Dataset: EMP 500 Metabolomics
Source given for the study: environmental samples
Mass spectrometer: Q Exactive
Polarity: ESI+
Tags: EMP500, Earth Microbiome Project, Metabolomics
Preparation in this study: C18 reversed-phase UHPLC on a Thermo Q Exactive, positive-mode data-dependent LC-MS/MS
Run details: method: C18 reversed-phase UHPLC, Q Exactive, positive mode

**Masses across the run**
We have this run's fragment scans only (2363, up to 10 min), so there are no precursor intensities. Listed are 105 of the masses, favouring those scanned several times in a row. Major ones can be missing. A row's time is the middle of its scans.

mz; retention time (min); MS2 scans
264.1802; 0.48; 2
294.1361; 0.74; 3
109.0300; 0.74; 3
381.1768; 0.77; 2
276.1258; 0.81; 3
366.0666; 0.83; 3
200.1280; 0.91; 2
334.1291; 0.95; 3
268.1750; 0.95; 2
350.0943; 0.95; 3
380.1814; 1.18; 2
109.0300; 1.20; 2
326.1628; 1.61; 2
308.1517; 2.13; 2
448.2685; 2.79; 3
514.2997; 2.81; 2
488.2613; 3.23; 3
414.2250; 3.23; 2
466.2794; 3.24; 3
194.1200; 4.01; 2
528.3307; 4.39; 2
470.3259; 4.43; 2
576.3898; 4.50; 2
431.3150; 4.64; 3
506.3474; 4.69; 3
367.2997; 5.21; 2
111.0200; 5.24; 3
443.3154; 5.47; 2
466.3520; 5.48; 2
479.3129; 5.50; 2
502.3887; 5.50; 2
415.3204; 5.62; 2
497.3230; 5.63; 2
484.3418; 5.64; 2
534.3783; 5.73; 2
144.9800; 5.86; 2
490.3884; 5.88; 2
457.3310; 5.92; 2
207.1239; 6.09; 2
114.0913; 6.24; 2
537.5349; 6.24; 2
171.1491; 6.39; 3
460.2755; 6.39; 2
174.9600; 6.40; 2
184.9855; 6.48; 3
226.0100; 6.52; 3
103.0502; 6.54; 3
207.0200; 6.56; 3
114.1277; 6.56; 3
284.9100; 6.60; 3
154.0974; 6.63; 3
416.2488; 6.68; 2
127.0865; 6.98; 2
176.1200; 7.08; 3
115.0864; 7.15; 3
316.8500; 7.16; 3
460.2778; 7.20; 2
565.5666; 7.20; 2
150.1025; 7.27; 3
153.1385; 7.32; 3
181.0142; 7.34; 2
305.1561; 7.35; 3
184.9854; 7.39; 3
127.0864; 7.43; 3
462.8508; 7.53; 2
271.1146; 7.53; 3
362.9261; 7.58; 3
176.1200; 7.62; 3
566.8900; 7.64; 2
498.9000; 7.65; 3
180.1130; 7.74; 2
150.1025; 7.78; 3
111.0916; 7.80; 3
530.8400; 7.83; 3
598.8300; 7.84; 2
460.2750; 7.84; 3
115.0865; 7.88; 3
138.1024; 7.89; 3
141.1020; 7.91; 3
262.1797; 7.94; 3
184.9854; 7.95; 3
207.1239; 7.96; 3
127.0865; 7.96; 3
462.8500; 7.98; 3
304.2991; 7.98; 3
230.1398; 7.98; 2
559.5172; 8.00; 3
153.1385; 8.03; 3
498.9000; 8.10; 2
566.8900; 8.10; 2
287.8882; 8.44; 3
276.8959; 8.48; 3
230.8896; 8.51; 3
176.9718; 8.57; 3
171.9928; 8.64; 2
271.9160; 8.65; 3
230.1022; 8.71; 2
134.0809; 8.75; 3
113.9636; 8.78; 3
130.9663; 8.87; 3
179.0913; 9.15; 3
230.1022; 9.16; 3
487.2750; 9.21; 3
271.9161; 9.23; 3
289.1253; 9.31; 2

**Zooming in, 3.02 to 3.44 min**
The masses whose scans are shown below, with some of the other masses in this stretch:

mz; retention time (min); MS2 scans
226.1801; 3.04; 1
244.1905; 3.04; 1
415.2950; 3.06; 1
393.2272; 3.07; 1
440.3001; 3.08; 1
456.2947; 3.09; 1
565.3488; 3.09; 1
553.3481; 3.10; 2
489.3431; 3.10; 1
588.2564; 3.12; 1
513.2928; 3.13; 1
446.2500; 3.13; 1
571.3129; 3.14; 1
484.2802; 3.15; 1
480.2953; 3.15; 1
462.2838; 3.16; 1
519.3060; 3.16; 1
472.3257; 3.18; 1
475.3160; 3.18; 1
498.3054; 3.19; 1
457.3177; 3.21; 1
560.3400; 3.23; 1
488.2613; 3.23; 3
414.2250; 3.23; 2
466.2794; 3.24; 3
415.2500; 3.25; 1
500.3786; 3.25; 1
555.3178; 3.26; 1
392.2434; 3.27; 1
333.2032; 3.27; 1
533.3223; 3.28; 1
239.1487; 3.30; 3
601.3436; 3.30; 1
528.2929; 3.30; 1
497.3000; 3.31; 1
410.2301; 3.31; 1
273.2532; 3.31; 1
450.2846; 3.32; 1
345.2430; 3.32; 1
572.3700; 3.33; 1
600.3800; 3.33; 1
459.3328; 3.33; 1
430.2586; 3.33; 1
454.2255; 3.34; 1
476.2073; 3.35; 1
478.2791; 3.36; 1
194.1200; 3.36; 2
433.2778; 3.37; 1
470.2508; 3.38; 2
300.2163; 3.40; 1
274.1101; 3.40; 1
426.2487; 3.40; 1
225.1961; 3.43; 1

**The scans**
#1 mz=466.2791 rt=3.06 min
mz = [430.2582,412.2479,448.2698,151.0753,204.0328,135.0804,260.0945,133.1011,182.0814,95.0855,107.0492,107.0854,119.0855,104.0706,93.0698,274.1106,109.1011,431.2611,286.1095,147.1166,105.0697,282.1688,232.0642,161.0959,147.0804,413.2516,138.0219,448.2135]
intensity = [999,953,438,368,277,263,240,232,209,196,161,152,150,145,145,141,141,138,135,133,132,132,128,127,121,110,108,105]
C25H40NO7+; most likely C25H39NO7 as [M+H]+. No structure assigned. Confidence 0.94.
Peak assignments: 448.2698: C25H38NO6+ (H2O lost); 430.2582: C25H36NO5+ (2 H2O lost); 412.2479: C25H34NO4+ (3 H2O lost); 282.1688: C15H24NO4+; 182.0814: C9H12NO3+; 161.0959: C11H13O+; 151.0753: C9H11O2+; 147.1166: C11H15+; 147.0804: C10H11O+; 135.0804: C9H11O+; 133.1011: C10H13+; 119.0855: C9H11+; 109.1011: C8H13+; 107.0854: C8H11+; 107.0492: C7H7O+; 105.0697: C8H9+; 104.0706: C4H10NO2+; 95.0855: C7H11+; 93.0698: C7H9+

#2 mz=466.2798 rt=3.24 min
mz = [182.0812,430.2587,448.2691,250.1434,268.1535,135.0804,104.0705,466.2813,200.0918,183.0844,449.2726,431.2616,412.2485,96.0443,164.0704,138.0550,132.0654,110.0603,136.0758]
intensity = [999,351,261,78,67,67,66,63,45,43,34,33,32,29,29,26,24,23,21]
Composition C25H40NO7+; not identified further. Confidence 1.00.
Peak assignments: 466.2813: C25H40NO7+ precursor; 448.2691: C25H38NO6+ (H2O lost); 430.2587: C25H36NO5+ (2 H2O lost); 268.1535: C14H22NO4+; 250.1434: C14H20NO3+; 200.0918: C9H14NO4+; 182.0812: C9H12NO3+; 135.0804: C9H11O+; 104.0705: C4H10NO2+

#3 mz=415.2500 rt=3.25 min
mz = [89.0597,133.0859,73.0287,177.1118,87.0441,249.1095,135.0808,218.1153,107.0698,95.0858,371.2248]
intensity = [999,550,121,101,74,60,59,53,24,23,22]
Best ion formula, uncertain: C25H35O5+. A better scan would help confirm this. Confidence 0.82.
Peak assignments: 135.0808: C9H11O+; 87.0441: C4H7O2+; 73.0287: C3H5O2+

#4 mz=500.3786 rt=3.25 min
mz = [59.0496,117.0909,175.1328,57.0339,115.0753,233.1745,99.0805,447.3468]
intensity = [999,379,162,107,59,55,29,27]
[M+NH4]+ of C24H50O9, probably PPG (8), CC(O)COC(C)COC(C)COC(C)COC(C)COC(C)COC(C)COC(C)CO. Confidence 0.72.
Peak assignments: 233.1745: C12H25O4+; 175.1328: C9H19O3+; 117.0909: C6H13O2+; 115.0753: C6H11O2+; 59.0496: C3H7O+; 57.0339: C3H5O+
Candidates for C24H50O9 [M+NH4]+, with the chance of each: PPG (8), CC(O)COC(C)COC(C)COC(C)COC(C)COC(C)COC(C)COC(C)CO (72%); CC(O)COC(C)COC(C)COC(C)COCC(C)OCC(C)OCC(C)OCC(C)O (6%); none of these (22%)

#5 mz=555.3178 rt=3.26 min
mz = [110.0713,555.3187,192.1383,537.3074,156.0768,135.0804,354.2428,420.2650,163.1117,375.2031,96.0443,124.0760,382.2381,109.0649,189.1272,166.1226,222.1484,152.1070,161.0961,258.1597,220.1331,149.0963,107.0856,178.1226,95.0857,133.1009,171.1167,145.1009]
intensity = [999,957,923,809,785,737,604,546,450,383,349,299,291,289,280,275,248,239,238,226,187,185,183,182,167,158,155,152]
Best ion formula, uncertain: C30H43N4O6+. Confidence 0.79.
Peak assignments: 555.3187: C30H43N4O6+ precursor; 537.3074: C30H41N4O5+ (H2O lost); 420.2650: C26H34N3O2+; 382.2381: C24H32NO3+; 375.2031: C19H27N4O4+; 354.2428: C23H32NO2+; 258.1597: C15H20N3O+; 222.1484: C13H20NO2+; 220.1331: C13H18NO2+; 192.1383: C12H18NO+; 189.1272: C13H17O+; 178.1226: C11H16NO+; 171.1167: C13H15+; 166.1226: C10H16NO+; 163.1117: C11H15O+; 161.0961: C11H13O+; 156.0768: C6H10N3O2+; 152.1070: C9H14NO+; 149.0963: C10H13O+; 145.1009: C11H13+; 135.0804: C9H11O+; 133.1009: C10H13+; 124.0760: C7H10NO+; 110.0713: C5H8N3+; 109.0649: C7H9O+; 107.0856: C8H11+; 96.0443: C5H6NO+; 95.0857: C7H11+

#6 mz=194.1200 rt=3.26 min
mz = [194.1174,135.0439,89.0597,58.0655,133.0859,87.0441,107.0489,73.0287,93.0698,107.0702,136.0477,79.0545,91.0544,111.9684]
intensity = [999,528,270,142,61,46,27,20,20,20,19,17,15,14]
C11H16NO2+; most likely C11H15NO2 as [M+H]+. No structure assigned. Confidence 0.82.
Peak assignments: 194.1174: C11H16NO2+ precursor; 135.0439: C8H7O2+ (C3H9N lost); 107.0489: C7H7O+ (C4H9NO lost); 87.0441: C4H7O2+; 58.0655: C3H8N+
Candidates for C11H15NO2 [M+H]+, with the chance of each: Butyl 4-aminobenzoate, CCCCOC(=O)c1ccc(N)cc1 (20%); pentyl pyridine-4-carboxylate, CCCCCOC(=O)c1ccncc1 (4%); none of these (76%)

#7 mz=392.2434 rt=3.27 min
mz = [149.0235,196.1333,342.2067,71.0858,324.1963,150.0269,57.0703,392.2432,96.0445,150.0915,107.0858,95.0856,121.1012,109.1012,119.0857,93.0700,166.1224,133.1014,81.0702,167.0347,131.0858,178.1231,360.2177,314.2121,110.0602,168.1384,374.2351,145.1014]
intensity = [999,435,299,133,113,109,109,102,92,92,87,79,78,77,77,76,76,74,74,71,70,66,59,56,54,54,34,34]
C22H34NO5+; most likely C22H33NO5 as [M+H]+. No structure assigned. Confidence 0.87.
Peak assignments: 392.2432: C22H34NO5+ precursor; 360.2177: C21H30NO4+ (CH4O lost); 342.2067: C21H28NO3+; 324.1963: C21H26NO2+; 314.2121: C20H28NO2+ (C2H6O3 lost); 196.1333: C11H18NO2+; 178.1231: C11H16NO+; 168.1384: C10H18NO+; 167.0347: C8H7O4+; 166.1224: C10H16NO+; 150.0915: C9H12NO+; 149.0235: C8H5O3+; 133.1014: C10H13+; 131.0858: C10H11+; 121.1012: C9H13+; 119.0857: C9H11+; 110.0602: C6H8NO+; 109.1012: C8H13+; 107.0858: C8H11+; 96.0445: C5H6NO+; 95.0856: C7H11+; 93.0700: C7H9+; 81.0702: C6H9+; 71.0858: C5H11+; 57.0703: C4H9+

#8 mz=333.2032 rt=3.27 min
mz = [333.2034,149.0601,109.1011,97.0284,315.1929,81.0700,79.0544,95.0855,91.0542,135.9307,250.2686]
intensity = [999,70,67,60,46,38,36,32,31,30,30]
Tentatively the lipid FA 18:3;O2 (C18H30O4, [M+Na]+). Confidence 0.52.
Peak assignments: 333.2034: C18H30NaO4+ precursor; 315.1929: C18H28NaO3+ (H2O lost); 149.0601: C9H9O2+; 109.1011: C8H13+; 97.0284: C5H5O2+; 95.0855: C7H11+; 91.0542: C7H7+; 81.0700: C6H9+; 79.0544: C6H7+

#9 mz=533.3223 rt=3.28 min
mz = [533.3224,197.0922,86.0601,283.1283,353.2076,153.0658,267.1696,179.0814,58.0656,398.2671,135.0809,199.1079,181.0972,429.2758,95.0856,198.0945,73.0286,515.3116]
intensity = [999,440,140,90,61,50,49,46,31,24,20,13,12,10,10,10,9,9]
Composition C29H45N2O7+; not identified further. Confidence 0.94.
Peak assignments: 533.3224: C29H45N2O7+ precursor; 353.2076: C18H29N2O5+; 283.1283: C13H19N2O5+; 267.1696: C14H23N2O3+; 197.0922: C9H13N2O3+; 179.0814: C9H11N2O2+; 153.0658: C7H9N2O2+; 135.0809: C9H11O+; 86.0601: C4H8NO+; 58.0656: C3H8N+

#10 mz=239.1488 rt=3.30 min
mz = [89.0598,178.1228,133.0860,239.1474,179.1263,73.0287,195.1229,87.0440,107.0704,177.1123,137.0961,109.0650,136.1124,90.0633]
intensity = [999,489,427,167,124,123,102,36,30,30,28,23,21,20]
[M+H]+ of C10H22O6, probably pentaethylene glycol, OCCOCCOCCOCCOCCO. Confidence 0.85. Likely class: Organooxygen compounds.
Peak assignments: 239.1474: C10H23O6+ precursor; 195.1229: C8H19O5+ (C2H4O lost); 133.0860: C6H13O3+ (*CCOCCOCCO); 89.0598: C4H9O2+ (*CCOCCO); 73.0287: C3H5O2+
Candidates for C10H22O6 [M+H]+, with the chance of each: pentaethylene glycol, OCCOCCOCCOCCOCCO (85%); none of these (15%)

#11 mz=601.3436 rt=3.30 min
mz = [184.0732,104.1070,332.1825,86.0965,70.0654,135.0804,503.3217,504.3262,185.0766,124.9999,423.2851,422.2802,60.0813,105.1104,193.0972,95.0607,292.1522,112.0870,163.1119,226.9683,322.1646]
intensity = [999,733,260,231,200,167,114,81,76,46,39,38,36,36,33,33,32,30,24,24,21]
Small ions: 135.0804 C9H11O+, 104.1070 C5H14NO+, 86.0965 C5H12N+, 70.0654 C4H8N+. Commonly read as 104.1070 (choline), 70.0654 (proline immonium), though other structures fit. No confident formula. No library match.

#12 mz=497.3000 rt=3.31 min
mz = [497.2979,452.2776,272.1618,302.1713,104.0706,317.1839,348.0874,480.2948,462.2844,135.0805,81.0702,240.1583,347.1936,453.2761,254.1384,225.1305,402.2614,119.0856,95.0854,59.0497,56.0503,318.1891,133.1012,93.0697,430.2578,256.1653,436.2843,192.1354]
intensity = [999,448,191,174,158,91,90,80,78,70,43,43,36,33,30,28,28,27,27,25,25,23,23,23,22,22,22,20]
Losses from the precursor: CH3NO to 452.2776. Small ions: 135.0805 C9H11O+, 133.1012 C10H13+, 119.0856 C9H11+, 104.0706 C4H10NO2+, 95.0854 C7H11+, 93.0697 C7H9+, 81.0702 C6H9+, 59.0497 C3H7O+, 56.0503 C3H6N+. No confident formula. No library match.

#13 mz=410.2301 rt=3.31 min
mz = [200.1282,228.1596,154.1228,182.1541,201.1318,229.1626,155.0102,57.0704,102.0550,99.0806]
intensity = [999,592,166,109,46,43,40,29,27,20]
Best ion formula, uncertain: C20H37KNO5+. This ion alone may not settle the call. Confidence 0.56.
Peak assignments: 228.1596: C12H22NO3+; 200.1282: C10H18NO3+; 182.1541: C11H20NO+; 154.1228: C9H16NO+

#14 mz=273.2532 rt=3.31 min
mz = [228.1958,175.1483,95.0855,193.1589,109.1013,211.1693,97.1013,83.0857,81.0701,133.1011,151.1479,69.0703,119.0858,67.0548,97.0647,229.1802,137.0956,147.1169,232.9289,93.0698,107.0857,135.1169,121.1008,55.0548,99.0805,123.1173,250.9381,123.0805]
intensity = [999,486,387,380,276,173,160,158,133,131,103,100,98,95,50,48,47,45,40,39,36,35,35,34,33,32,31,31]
Losses from the precursor: C2H7N to 228.1958. Small ions: 151.1479 C11H19+, 97.1013 C7H13+, 83.0857 C6H11+, 69.0703 C5H9+, 67.0548 C5H7+. Candidate ion formulas, none certain: C15H33N2O2+, score 0.15. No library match.

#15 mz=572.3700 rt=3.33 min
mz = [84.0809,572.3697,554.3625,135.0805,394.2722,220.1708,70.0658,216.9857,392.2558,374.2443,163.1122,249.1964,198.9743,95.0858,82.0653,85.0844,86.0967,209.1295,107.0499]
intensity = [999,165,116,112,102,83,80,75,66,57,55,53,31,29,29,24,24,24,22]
Best ion formula, uncertain: C30H55NO7P+. This spectrum alone may not be enough to confirm it. Confidence 0.51.
Peak assignments: 572.3697: C30H55NO7P+ precursor; 554.3625: C30H53NO6P+ (H2O lost); 394.2722: C19H41NO5P+; 392.2558: C19H39NO5P+; 374.2443: C19H37NO4P+; 163.1122: C11H15O+; 135.0805: C9H11O+; 84.0809: C5H10N+; 70.0658: C4H8N+

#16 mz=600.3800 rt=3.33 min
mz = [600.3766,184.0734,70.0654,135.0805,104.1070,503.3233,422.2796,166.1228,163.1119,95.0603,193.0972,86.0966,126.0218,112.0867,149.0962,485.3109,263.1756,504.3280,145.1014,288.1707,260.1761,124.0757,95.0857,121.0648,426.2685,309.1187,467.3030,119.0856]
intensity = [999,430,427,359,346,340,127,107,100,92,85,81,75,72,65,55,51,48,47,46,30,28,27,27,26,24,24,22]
Small ions: 166.1228 C10H16NO+, 163.1119 C11H15O+, 149.0962 C10H13O+, 145.1014 C11H13+, 135.0805 C9H11O+, 124.0757 C7H10NO+, 121.0648 C8H9O+, 119.0856 C9H11+, 112.0867 C5H10N3+, 104.1070 C5H14NO+, 95.0857 C7H11+, 95.0603 C5H7N2+, 86.0966 C5H12N+, 70.0654 C4H8N+. Commonly read as 104.1070 (choline), 70.0654 (proline immonium), though other structures fit. No confident formula. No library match.

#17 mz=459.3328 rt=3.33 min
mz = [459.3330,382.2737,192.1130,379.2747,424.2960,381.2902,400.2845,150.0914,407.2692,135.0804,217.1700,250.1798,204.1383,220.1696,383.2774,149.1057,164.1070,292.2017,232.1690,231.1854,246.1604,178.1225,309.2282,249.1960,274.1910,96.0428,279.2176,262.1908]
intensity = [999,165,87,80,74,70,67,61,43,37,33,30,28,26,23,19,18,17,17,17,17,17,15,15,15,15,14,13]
C26H43N4O3+; most likely C26H42N4O3 as [M+H]+. No structure assigned. Confidence 0.77.
Peak assignments: 459.3330: C26H43N4O3+ precursor; 424.2960: C26H38N3O2+ (H2O + NH3 lost); 400.2845: C25H38NO3+ (CH5N3 lost); 382.2737: C25H36NO2+ (CH7N3O lost); 381.2902: C25H37N2O+ (CH6N2O2 lost); 379.2747: C25H35N2O+; 309.2282: C16H29N4O2+; 292.2017: C16H26N3O2+; 279.2176: C15H27N4O+; 274.1910: C16H24N3O+; 262.1908: C15H24N3O+; 250.1798: C15H24NO2+; 249.1960: C15H25N2O+; 246.1604: C14H20N3O+; 232.1690: C15H22NO+; 231.1854: C15H23N2+; 220.1696: C14H22NO+; 217.1700: C14H21N2+; 204.1383: C13H18NO+; 192.1130: C10H14N3O+; 178.1225: C11H16NO+; 164.1070: C10H14NO+; 150.0914: C9H12NO+; 135.0804: C9H11O+

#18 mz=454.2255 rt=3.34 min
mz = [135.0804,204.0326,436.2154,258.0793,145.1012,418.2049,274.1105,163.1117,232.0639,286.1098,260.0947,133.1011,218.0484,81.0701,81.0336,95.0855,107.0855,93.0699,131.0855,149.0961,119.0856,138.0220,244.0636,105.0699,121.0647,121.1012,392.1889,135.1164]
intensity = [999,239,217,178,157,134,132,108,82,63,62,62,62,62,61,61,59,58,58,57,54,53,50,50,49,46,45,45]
Best ion formula, uncertain: C23H36NO6S+. Confidence 0.85.
Peak assignments: 436.2154: C23H34NO5S+ (H2O lost); 418.2049: C23H32NO4S+ (2 H2O lost); 392.1889: C21H30NO4S+ (C2H6O2 lost); 286.1098: C13H20NO4S+; 274.1105: C12H20NO4S+; 260.0947: C11H18NO4S+; 258.0793: C11H16NO4S+; 244.0636: C10H14NO4S+; 232.0639: C9H14NO4S+; 218.0484: C8H12NO4S+; 204.0326: C7H10NO4S+; 163.1117: C11H15O+; 149.0961: C10H13O+; 145.1012: C11H13+; 138.0220: C3H8NO3S+; 135.1164: C10H15+; 135.0804: C9H11O+; 133.1011: C10H13+; 131.0855: C10H11+; 121.1012: C9H13+; 121.0647: C8H9O+; 119.0856: C9H11+; 107.0855: C8H11+; 105.0699: C8H9+; 95.0855: C7H11+; 93.0699: C7H9+; 81.0701: C6H9+; 81.0336: C5H5O+

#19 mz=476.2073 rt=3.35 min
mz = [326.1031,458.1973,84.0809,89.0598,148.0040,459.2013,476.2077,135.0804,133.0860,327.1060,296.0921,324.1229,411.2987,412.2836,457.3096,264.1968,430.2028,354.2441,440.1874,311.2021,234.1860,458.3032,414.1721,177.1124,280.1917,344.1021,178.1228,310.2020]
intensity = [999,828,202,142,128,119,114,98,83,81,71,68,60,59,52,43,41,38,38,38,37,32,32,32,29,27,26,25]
Best ion formula, uncertain: C23H35NNaO6S+. This ion alone may not settle the call. Confidence 0.84.
Peak assignments: 476.2077: C23H35NNaO6S+ precursor; 458.1973: C23H33NNaO5S+ (H2O lost); 430.2028: C22H33NNaO4S+ (CH2O2 lost); 326.1031: C13H21NNaO5S+; 324.1229: C14H23NNaO4S+; 296.0921: C12H19NNaO4S+; 264.1968: C16H26NO2+; 148.0040: C2H7NNaO3S+; 135.0804: C9H11O+; 84.0809: C5H10N+

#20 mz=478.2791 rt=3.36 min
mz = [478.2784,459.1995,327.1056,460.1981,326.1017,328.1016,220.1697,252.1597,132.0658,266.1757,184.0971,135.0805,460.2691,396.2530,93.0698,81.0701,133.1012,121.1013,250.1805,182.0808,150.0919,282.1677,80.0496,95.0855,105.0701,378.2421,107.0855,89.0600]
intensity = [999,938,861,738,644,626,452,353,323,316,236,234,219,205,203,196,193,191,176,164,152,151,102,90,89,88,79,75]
Best ion formula, uncertain: C26H40NO7+. This spectrum alone may not be enough to confirm it. Confidence 0.75.
Peak assignments: 478.2784: C26H40NO7+ precursor; 460.2691: C26H38NO6+ (H2O lost); 396.2530: C25H34NO3+; 378.2421: C25H32NO2+; 266.1757: C15H24NO3+; 252.1597: C14H22NO3+; 250.1805: C15H24NO2+; 220.1697: C14H22NO+; 184.0971: C9H14NO3+; 182.0808: C9H12NO3+; 150.0919: C9H12NO+; 135.0805: C9H11O+; 133.1012: C10H13+; 132.0658: C5H10NO3+; 121.1013: C9H13+; 107.0855: C8H11+; 105.0701: C8H9+; 95.0855: C7H11+; 93.0698: C7H9+; 81.0701: C6H9+; 80.0496: C5H6N+
Candidates, with the chance of each: CC(=O)OC(C)C=CC(=O)NC1CC(C)C(CC=C(C)C=CC2OCCC3(CO3)C2O)OC1C as [M+H]+ (27%); CC(=CCC1OC(C)C(NC(=O)C=CC(C)O)CC1C)CCC1OC(CC(=O)O)CC2(CO2)C1O as [M+H-H2O]+ (3%); none of these (70%)

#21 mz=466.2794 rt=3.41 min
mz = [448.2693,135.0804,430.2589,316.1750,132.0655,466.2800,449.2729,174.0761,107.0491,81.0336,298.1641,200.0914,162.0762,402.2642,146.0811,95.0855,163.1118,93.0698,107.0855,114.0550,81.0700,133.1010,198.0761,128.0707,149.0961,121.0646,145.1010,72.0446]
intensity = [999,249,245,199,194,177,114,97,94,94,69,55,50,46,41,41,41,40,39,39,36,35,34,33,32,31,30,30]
Composition C25H40NO7+; not identified further. Confidence 1.00.
Peak assignments: 466.2800: C25H40NO7+ precursor; 448.2693: C25H38NO6+ (H2O lost); 430.2589: C25H36NO5+ (2 H2O lost); 402.2642: C24H36NO4+ (CH2O2 + H2O lost); 316.1750: C15H26NO6+; 298.1641: C15H24NO5+; 200.0914: C9H14NO4+; 174.0761: C7H12NO4+; 163.1118: C11H15O+; 162.0762: C6H12NO4+; 146.0811: C6H12NO3+; 135.0804: C9H11O+; 132.0655: C5H10NO3+; 107.0491: C7H7O+; 95.0855: C7H11+; 81.0336: C5H5O+

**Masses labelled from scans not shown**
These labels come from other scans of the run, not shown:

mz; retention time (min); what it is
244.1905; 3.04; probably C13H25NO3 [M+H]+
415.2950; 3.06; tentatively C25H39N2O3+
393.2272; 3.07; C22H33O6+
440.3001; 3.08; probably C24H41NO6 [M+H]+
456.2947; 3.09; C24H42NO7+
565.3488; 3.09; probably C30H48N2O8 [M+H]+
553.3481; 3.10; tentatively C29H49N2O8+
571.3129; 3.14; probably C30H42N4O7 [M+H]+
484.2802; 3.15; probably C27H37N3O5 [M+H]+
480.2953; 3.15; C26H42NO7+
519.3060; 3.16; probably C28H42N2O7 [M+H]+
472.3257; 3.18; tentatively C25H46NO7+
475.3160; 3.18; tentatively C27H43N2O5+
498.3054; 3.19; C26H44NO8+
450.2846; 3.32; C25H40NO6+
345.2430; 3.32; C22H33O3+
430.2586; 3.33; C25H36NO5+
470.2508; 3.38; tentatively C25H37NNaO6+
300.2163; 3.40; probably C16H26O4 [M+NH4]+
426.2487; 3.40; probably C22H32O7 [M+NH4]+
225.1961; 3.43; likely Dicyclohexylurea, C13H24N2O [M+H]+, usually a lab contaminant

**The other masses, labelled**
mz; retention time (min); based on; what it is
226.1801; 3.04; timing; probably [M+H-H2O]+ of the molecule that gives 244.1905 (C13H25NO3)
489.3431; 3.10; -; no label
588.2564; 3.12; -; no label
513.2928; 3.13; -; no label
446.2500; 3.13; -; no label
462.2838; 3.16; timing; probably [M+Na]+ of the molecule that gives 440.3001 (C24H41NO6)
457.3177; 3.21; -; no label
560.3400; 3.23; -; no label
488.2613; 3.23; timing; probably [M+Na]+ of the molecule that gives 466.2794 (C25H39NO7)
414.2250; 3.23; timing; probably [M+Na]+ of the molecule that gives 392.2434 (C22H33NO5)
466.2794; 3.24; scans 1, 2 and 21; probably C25H39NO7 [M+H]+
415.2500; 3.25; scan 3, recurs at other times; tentatively C25H35O5+ (perhaps background, or a peak's tail)
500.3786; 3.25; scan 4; likely PPG (8), C24H50O9 [M+NH4]+, usually a lab contaminant
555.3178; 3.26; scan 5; tentatively C30H43N4O6+
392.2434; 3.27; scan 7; probably C22H33NO5 [M+H]+
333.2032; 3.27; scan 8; tentatively FA 18:3;O2, C18H30O4 [M+Na]+
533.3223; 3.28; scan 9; C29H45N2O7+
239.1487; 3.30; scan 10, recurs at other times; likely pentaethylene glycol, C10H22O6 [M+H]+, usually a lab contaminant (perhaps background, or a peak's tail)
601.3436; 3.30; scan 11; no label
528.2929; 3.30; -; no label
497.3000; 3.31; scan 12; no label
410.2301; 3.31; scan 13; tentatively C20H37KNO5+
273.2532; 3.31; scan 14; no label
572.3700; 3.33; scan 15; tentatively C30H55NO7P+
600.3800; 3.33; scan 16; no label
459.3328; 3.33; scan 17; probably C26H42N4O3 [M+H]+
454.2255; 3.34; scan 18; tentatively C23H36NO6S+
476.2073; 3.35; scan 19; tentatively C23H35NNaO6S+
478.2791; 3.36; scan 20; tentatively C26H40NO7+
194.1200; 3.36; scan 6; probably C11H15NO2 [M+H]+
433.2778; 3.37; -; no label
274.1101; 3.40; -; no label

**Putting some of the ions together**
- At 3.04 min, 2 masses probably come from one molecule, C13H25NO3: 244.1905 [M+H]+ and 226.1801 [M+H-H2O]+.
- At 3.08 min, 2 masses probably come from one molecule, C24H41NO6: 440.3001 [M+H]+ and 462.2838 [M+Na]+.
- At 3.24 min, 2 masses probably come from one molecule, C25H39NO7: 466.2794 [M+H]+ and 488.2613 [M+Na]+.
- At 3.27 min, 2 masses probably come from one molecule, C22H33NO5: 392.2434 [M+H]+ and 414.2250 [M+Na]+.